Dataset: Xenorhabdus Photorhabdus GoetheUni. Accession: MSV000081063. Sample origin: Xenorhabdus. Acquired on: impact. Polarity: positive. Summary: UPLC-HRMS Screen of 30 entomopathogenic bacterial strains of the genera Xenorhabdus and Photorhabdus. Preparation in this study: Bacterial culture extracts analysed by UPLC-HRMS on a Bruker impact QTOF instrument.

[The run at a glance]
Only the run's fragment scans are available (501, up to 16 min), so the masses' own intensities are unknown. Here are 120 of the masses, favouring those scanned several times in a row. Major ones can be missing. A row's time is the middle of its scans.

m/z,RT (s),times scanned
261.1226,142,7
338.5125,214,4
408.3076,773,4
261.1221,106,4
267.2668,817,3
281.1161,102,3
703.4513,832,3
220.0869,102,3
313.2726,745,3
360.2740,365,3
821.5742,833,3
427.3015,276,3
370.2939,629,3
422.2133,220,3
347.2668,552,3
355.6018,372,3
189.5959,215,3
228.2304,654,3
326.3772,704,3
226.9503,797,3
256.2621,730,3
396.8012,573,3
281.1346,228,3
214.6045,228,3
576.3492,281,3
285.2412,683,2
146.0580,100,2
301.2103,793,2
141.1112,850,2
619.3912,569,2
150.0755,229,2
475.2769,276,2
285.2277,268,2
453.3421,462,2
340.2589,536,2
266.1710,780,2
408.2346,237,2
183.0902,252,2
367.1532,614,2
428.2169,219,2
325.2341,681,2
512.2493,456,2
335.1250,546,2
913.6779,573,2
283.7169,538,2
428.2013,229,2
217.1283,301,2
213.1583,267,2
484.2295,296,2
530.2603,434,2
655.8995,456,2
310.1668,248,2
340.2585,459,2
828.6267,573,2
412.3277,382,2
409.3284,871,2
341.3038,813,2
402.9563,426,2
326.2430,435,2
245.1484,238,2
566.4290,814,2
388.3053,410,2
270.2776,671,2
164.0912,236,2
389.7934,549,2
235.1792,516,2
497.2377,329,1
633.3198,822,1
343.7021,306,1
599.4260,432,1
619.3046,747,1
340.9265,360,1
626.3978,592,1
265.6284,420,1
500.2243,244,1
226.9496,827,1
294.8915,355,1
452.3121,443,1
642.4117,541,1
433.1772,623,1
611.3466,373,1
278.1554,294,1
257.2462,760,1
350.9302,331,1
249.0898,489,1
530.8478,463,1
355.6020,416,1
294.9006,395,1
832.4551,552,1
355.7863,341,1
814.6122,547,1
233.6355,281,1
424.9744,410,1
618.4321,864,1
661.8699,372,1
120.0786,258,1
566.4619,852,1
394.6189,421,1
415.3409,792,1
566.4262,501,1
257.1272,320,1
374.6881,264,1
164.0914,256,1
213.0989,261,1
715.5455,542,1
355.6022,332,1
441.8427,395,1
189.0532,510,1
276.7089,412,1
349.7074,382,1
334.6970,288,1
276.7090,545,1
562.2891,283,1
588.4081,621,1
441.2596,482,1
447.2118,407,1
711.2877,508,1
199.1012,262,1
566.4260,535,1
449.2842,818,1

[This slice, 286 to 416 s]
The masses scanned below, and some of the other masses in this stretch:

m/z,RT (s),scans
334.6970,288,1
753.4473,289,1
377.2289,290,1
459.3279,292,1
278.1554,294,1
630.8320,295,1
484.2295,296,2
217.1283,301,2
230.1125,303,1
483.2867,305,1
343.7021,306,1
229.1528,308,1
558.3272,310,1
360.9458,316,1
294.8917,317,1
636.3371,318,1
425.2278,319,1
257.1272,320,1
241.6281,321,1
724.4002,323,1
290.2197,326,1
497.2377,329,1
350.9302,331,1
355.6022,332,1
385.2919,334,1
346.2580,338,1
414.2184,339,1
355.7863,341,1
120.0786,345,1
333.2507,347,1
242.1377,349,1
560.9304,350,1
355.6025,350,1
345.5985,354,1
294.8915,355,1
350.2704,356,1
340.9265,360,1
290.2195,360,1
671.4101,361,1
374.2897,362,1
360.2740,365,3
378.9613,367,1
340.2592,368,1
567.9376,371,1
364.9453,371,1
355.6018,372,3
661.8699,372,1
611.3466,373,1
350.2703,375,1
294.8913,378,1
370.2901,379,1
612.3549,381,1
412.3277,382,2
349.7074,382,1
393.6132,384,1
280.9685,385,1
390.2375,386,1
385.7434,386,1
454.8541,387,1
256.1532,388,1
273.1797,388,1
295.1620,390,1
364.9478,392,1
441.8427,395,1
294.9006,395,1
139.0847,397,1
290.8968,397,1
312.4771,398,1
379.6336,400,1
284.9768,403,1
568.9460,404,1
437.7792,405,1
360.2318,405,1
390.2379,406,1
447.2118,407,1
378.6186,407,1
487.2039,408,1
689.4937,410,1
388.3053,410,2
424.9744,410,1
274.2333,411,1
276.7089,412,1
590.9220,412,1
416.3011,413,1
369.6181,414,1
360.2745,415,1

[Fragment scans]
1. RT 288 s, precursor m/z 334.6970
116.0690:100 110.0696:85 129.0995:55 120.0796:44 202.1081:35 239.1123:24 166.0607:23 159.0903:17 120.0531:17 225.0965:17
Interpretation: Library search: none. No confident formula. Low-mass fragments fit 116.0690 C5H10NO2+.

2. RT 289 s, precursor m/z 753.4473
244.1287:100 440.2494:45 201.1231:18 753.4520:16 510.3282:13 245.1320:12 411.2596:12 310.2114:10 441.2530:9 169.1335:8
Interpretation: Ion C35H61N8O10+, likely [M+H]+ of C35H60N8O10; structure open. Likely class: Polypeptides.
Annotated peaks:
- 753.4520 C35H61N8O10+ precursor
- 201.1231 C9H17N2O3+
- 169.1335 C9H17N2O+

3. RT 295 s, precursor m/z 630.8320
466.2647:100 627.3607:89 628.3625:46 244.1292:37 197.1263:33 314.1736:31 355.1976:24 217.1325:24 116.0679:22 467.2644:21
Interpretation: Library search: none. No confident formula. Low-mass fragments fit 116.0679 C5H10NO2+.

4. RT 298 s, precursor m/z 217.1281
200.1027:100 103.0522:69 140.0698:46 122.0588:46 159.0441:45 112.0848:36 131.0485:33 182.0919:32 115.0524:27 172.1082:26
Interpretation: Ion formula probably C8H17N4O3+.
Annotated peaks:
- 200.1027 C8H14N3O3+ loss of NH3
- 182.0919 C8H12N3O2+ loss of H2O + NH3
- 172.1082 C7H14N3O2+ loss of CH3NO
- 140.0698 C7H10NO2+ loss of CH7N3O
- 122.0588 C7H8NO+
- 112.0848 C5H10N3+

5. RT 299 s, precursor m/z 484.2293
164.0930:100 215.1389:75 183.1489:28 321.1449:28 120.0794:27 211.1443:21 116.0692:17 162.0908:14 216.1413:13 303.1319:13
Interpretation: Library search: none. No confident formula. Low-mass fragments fit 116.0692 C5H10NO2+.

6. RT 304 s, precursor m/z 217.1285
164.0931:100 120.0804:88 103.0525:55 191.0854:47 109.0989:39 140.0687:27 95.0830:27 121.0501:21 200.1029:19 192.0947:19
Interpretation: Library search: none. No confident formula.

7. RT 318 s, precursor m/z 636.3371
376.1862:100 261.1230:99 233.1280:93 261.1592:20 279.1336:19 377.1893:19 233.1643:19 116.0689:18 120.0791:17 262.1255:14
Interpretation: Ion C34H46N5O7+, likely [M+H]+ of C34H45N5O7; structure open.
Annotated peaks:
- 233.1643 C14H21N2O+
- 120.0791 C8H10N+
- 116.0689 C5H10NO2+
Structure candidates for C34H45N5O7 [M+H]+, most likely first:
- CCC(C)C(NC(=O)C(N)Cc1ccccc1)C(=O)N1CCCC1C(=O)NC(Cc1ccc(O)cc1)C(=O)N1CCCC1C(=O)O (in silico), p=0.07
- CC(C)CC(NC(=O)C(N)Cc1ccccc1)C(=O)N1CCCC1C(=O)NC(Cc1ccc(O)cc1)C(=O)N1CCCC1C(=O)O (in silico), p=0.05
- other, p=0.88

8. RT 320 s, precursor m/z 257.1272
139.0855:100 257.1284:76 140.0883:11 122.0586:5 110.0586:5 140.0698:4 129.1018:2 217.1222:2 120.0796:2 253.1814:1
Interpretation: The ion is C15H17N2O2+.
Annotated peaks:
- 257.1284 C15H17N2O2+ precursor
- 139.0855 C7H11N2O+
- 122.0586 C7H8NO+
- 110.0586 C6H8NO+

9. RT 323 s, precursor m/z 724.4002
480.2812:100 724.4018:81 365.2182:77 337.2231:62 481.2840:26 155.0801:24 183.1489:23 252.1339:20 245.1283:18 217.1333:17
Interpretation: Ion C37H54N7O8+, likely [M+H]+ of C37H53N7O8; structure open. Likely class: Polypeptides.
Annotated peaks:
- 724.4018 C37H54N7O8+ precursor
- 217.1333 C13H17N2O+
- 183.1489 C10H19N2O+
- 155.0801 C7H11N2O2+
Structure candidates for C37H53N7O8 [M+H]+, most likely first:
- CCC(C)C(NC(=O)C1CCCN1C(=O)CNC(=O)C1CCCN1C(=O)C(Cc1ccccc1)NC(=O)C1CCCN1)C(=O)N1CCCC1C(=O)O (in silico), p=0.15
- CC(C)CC(NC(=O)C1CCCN1C(=O)CNC(=O)C1CCCN1C(=O)C(Cc1ccccc1)NC(=O)C1CCCN1)C(=O)N1CCCC1C(=O)O (in silico), p=0.03
- other, p=0.82

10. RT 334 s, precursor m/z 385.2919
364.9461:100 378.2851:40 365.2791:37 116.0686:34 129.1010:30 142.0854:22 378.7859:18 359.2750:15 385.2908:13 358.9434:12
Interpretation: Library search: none. No confident formula. Low-mass fragments fit 116.0686 C5H10NO2+.

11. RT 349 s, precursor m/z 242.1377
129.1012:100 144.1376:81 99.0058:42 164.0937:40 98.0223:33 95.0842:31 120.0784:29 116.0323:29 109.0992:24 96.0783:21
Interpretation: Ion formula probably C12H20NO4+.
Annotated peaks:
- 144.1376 C8H18NO+ loss of C4H2O3
- 120.0784 C8H10N+
- 116.0323 C4H6NO3+
- 109.0992 C8H13+
- 99.0058 C4H3O3+
- 98.0223 C4H4NO2+
- 96.0783 C6H10N+
- 95.0842 C7H11+

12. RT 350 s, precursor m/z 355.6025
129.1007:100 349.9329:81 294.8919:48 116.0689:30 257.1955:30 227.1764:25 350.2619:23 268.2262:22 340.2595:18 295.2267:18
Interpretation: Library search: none. No confident formula. Low-mass fragments fit 116.0689 C5H10NO2+.

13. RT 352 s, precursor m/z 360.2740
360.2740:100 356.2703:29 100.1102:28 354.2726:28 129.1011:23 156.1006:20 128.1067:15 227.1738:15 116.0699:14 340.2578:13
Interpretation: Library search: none. No confident formula. Low-mass fragments fit 116.0699 C5H10NO2+, 100.1102 C6H14N+.

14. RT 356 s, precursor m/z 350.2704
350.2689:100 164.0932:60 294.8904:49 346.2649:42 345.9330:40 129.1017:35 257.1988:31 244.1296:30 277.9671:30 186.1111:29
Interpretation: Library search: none. No confident formula.

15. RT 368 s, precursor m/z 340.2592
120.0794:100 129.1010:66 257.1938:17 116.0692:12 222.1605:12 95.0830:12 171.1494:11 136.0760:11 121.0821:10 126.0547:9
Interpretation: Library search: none. Formula candidates: C18H34N3O3+ 0.22. Low-mass fragments fit 171.1494 C9H19N2O+, 116.0692 C5H10NO2+.

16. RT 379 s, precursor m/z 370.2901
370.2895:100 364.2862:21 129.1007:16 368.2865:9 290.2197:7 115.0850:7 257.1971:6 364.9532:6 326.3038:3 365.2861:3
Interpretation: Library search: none. No confident formula. Low-mass fragments fit 115.0850 C5H11N2O+.

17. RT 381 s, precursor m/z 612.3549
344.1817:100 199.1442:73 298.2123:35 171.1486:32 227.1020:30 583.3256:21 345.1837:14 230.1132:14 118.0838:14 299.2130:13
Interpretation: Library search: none. No confident formula. Low-mass fragments fit 118.0838 C5H12NO2+.

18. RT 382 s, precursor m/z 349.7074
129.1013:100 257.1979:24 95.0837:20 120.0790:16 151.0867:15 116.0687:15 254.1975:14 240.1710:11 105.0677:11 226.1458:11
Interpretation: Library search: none. No confident formula. Low-mass fragments fit 116.0687 C5H10NO2+.

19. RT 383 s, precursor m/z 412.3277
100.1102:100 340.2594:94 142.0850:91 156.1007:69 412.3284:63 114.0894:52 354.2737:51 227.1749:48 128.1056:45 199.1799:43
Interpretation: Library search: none. No confident formula. Low-mass fragments fit 100.1102 C6H14N+.

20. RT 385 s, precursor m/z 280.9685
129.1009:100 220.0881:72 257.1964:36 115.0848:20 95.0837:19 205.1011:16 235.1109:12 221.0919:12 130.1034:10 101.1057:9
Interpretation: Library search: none. No confident formula.

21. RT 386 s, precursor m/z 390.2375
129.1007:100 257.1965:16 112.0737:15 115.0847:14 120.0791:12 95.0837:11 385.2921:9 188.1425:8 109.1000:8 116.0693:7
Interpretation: Ion formula probably C21H32N3O4+. This scan alone may not settle the call.
Annotated peaks:
- 188.1425 C13H18N+
- 120.0791 C8H10N+
- 116.0693 C5H10NO2+
- 115.0847 C5H11N2O+
- 112.0737 C6H10NO+
- 109.1000 C8H13+
- 95.0837 C7H11+

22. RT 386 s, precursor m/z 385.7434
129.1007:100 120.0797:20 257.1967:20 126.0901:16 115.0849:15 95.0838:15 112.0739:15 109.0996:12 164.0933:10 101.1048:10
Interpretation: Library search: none. No confident formula. Low-mass fragments fit 115.0849 C5H11N2O+, 101.1048 C5H13N2+.

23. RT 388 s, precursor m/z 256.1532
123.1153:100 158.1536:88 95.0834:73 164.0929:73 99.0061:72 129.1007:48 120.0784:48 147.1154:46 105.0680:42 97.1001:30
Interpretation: Ion C13H22NO4+, likely [M+H]+ of C13H21NO4; structure open.
Annotated peaks:
- 158.1536 C9H20NO+ loss of C4H2O3
- 147.1154 C11H15+
- 123.1153 C9H15+
- 120.0784 C8H10N+
- 105.0680 C8H9+
- 99.0061 C4H3O3+
- 97.1001 C7H13+
- 95.0834 C7H11+

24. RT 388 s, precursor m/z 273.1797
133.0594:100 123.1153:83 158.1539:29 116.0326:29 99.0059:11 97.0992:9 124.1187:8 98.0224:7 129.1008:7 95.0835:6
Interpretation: Comes out with scan 23, and the two masses fit one molecule, C13H21NO4, as [M+H]+ there and [M+NH4]+ here. So this ion is probably C13H25N2O4+.
Annotated peaks:
- 158.1539 C9H20NO+
- 133.0594 C4H9N2O3+
- 123.1153 C9H15+
- 116.0326 C4H6NO3+
- 99.0059 C4H3O3+
- 98.0224 C4H4NO2+
- 97.0992 C7H13+
- 95.0835 C7H11+
Structure candidates for C13H24N2O4 [M+H]+, most likely first:
- CC(C)CCCCCC(=O)NC(CC(N)=O)C(=O)O (in silico), p=0.13
- other, p=0.87

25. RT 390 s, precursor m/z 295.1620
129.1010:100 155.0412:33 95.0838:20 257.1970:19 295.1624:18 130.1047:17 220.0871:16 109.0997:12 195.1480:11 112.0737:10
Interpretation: Ion C13H24N2NaO4+, likely [M+Na]+ of C13H24N2O4; structure open. Likely class: Carboxylic acids and derivatives. This scan alone may not settle the call.
Annotated peaks:
- 295.1624 C13H24N2NaO4+ precursor
- 195.1480 C11H19N2O+
- 155.0412 C4H8N2NaO3+
- 109.0997 C8H13+
Structure candidates for C13H24N2O4 [M+Na]+, most likely first:
- CC(C)CCCCCC(=O)NC(CC(N)=O)C(=O)O (in silico), p=0.10
- Asn-C9:0, CCCCCCCCC(=O)NC(CC(N)=O)C(=O)O (in silico), p=0.05
- other, p=0.85

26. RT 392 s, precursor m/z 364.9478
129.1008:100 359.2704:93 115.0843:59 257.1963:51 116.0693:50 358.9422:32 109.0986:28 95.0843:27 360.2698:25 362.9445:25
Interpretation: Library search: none. No confident formula. Low-mass fragments fit 116.0693 C5H10NO2+, 115.0843 C5H11N2O+.

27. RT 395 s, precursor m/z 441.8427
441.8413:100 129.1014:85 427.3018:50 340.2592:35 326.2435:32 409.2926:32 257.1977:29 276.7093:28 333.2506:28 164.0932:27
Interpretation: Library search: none. No confident formula.

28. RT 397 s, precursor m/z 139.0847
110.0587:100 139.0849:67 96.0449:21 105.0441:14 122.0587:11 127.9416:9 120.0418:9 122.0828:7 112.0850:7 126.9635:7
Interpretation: Ion formula probably C7H11N2O+.
Annotated peaks:
- 139.0849 C7H11N2O+ precursor
- 122.0587 C7H8NO+ loss of NH3
- 110.0587 C6H8NO+ loss of CH3N
- 105.0441 C6H5N2+
- 96.0449 C5H6NO+ loss of C2H5N

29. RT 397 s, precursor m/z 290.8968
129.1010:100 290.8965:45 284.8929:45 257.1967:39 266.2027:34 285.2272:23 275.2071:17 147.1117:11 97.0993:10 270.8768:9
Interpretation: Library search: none. No confident formula.

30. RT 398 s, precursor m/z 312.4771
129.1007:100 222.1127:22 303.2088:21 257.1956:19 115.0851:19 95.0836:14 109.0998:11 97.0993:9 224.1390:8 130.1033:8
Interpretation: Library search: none. No confident formula. Low-mass fragments fit 97.0993 C7H13+.

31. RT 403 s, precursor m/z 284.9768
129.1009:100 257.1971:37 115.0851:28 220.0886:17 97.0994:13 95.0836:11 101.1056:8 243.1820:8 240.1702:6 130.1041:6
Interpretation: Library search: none. No confident formula.

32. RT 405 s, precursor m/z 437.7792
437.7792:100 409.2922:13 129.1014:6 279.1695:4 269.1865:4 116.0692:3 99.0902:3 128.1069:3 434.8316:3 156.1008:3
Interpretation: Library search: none. No confident formula. Low-mass fragments fit 116.0692 C5H10NO2+, 99.0902 C5H11N2+.

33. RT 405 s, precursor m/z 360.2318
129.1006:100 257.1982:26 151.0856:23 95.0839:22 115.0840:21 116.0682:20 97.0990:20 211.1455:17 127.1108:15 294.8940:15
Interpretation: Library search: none. No confident formula. Low-mass fragments fit 116.0682 C5H10NO2+, 115.0840 C5H11N2O+, 97.0990 C7H13+.

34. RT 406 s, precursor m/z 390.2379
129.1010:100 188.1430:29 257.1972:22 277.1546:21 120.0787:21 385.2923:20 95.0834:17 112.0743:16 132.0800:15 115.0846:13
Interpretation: Ion formula probably C21H32N3O4+. This scan alone may not settle the call.
Annotated peaks:
- 257.1972 C17H25N2+
- 188.1430 C13H18N+
- 132.0800 C9H10N+
- 120.0787 C8H10N+
- 115.0846 C5H11N2O+
- 112.0743 C6H10NO+
- 95.0834 C7H11+

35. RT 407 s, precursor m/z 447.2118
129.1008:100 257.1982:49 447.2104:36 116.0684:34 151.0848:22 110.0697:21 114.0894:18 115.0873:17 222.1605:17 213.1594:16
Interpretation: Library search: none. Formula candidates: C24H32KN4O2+ 0.54. Top candidate: [M+K]+ of C24H32N4O2. Under C24H32KN4O2+: assigned ions: 257.1982 C17H25N2+, 151.0848 C8H11N2O+, 116.0684 C5H10NO2+, 115.0873 C5H11N2O+, 114.0894 C6H12NO+, 110.0697 C5H8N3+.

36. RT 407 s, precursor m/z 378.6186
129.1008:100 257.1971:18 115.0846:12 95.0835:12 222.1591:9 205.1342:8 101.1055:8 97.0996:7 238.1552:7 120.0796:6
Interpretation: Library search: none. No confident formula. Low-mass fragments fit 115.0846 C5H11N2O+, 101.1055 C5H13N2+, 97.0996 C7H13+.

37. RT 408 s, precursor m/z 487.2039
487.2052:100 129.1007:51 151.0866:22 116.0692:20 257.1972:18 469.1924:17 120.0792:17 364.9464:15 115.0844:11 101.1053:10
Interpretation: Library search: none. Formula candidates: C29H31N2O3S+ 0.21; C25H31N2O8+ 0.20. Losses from the precursor: H2O to 469.1924. Low-mass fragments fit 116.0692 C5H10NO2+, 115.0844 C5H11N2O+, 101.1053 C5H13N2+.

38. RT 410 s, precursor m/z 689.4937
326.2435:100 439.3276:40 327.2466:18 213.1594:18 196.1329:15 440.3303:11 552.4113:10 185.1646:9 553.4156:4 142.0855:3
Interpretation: Ion C37H65N6O6+, likely [M+H]+ of C37H64N6O6; structure open.
Annotated peaks:
- 196.1329 C11H18NO2+
- 185.1646 C10H21N2O+
Structure candidates for C37H64N6O6 [M+H]+, most likely first:
- CNC(C(=O)NC(C(=O)N(C)C(C(=O)N(C)C(C(=O)N(C)C(C(=O)NCCc1ccc(O)cc1)C(C)C)C(C)C)C(C)C)C(C)C)C(C)C, p=0.08
- CNC(C(=O)NC(C(=O)N(C)C(C(=O)N(C)C(C(=O)N(C)C(C(=O)NCC(O)c1ccccc1)C(C)C)C(C)C)C(C)C)C(C)C)C(C)C, p=0.07
- CNC(C(=O)NC(C(=O)N(C)C(C(=O)N(C)C(C(=O)N(C)C(C(=O)NCCc1ccccc1O)C(C)C)C(C)C)C(C)C)C(C)C)C(C)C (in silico), p=0.05
- CNC(C(=O)NC(C(=O)N(C)C(C(=O)N(C)C(C(=O)N(C)C(C(=O)NCCc1cccc(O)c1)C(C)C)C(C)C)C(C)C)C(C)C)C(C)C (in silico), p=0.03
- other, p=0.77

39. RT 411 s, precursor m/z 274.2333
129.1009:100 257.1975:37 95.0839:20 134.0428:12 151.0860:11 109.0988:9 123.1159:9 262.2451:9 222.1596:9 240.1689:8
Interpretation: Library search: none. No confident formula.

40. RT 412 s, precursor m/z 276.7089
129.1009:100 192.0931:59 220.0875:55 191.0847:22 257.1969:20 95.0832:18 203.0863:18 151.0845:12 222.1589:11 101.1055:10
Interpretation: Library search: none. No confident formula.

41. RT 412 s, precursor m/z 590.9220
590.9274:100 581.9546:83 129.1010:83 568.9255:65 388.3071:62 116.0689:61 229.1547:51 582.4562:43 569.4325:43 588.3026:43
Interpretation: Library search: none. No confident formula. Low-mass fragments fit 116.0689 C5H10NO2+.

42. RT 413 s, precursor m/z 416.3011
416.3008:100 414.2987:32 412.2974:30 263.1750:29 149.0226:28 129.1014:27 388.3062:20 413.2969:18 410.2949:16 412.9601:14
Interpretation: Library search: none. No confident formula. Losses from the precursor: CO to 388.3062.

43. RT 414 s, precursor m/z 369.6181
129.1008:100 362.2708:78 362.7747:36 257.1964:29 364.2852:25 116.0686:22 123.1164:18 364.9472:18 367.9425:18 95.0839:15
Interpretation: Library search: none. No confident formula. Low-mass fragments fit 123.1164 C9H15+, 116.0686 C5H10NO2+.

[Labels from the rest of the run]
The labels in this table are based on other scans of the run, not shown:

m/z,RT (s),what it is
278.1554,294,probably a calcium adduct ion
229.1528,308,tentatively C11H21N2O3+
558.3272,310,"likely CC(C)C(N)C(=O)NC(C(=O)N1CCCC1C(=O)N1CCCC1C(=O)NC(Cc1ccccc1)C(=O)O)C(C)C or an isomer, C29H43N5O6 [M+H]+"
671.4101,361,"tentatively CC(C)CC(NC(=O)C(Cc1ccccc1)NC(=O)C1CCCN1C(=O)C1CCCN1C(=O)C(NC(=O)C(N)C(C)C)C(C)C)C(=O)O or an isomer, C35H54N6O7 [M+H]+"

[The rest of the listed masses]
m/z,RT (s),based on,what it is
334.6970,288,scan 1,no label
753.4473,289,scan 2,probably C35H60N8O10 [M+H]+
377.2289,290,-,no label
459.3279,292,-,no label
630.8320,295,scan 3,no label
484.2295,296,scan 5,no label
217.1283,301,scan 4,tentatively C8H17N4O3+
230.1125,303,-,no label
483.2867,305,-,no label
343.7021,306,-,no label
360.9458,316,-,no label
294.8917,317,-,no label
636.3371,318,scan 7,probably C34H45N5O7 [M+H]+
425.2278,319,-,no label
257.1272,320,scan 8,C15H17N2O2+
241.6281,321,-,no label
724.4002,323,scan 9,probably C37H53N7O8 [M+H]+
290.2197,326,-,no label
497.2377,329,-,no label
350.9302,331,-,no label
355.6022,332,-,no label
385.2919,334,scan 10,no label
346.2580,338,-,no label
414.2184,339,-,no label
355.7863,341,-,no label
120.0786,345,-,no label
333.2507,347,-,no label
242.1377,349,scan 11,tentatively C12H20NO4+
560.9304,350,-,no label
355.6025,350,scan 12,no label
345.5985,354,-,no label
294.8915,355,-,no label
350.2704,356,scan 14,no label
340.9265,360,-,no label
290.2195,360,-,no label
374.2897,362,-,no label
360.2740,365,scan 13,no label
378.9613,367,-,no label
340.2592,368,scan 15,no label
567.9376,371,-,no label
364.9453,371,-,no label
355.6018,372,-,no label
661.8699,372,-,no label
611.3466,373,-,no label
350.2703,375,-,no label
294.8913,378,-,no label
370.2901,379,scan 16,no label
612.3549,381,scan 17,no label
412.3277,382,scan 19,no label
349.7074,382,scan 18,no label
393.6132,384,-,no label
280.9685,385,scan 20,no label
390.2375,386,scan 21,tentatively C21H32N3O4+
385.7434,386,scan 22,no label
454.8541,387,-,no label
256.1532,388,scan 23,probably C13H21NO4 [M+H]+
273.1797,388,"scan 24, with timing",probably [M+NH4]+ of the molecule that gives 256.1532 (C13H21NO4)
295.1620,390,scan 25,probably C13H24N2O4 [M+Na]+
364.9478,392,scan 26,no label
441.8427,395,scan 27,no label
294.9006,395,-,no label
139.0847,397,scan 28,tentatively C7H11N2O+
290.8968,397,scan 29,no label
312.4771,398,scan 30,no label
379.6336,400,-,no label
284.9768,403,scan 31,no label
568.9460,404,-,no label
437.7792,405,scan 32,no label
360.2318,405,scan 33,no label
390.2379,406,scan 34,tentatively C21H32N3O4+
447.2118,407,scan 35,no label
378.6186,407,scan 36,no label
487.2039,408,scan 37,no label
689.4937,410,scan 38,probably C37H64N6O6 [M+H]+
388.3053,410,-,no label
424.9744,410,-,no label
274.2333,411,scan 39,no label
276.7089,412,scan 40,no label
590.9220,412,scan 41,no label
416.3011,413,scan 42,no label
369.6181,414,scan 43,no label
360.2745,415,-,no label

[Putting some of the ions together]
- At 388 s, 2 masses probably come from one molecule, C13H21NO4: 256.1532 [M+H]+ and 273.1797 [M+NH4]+.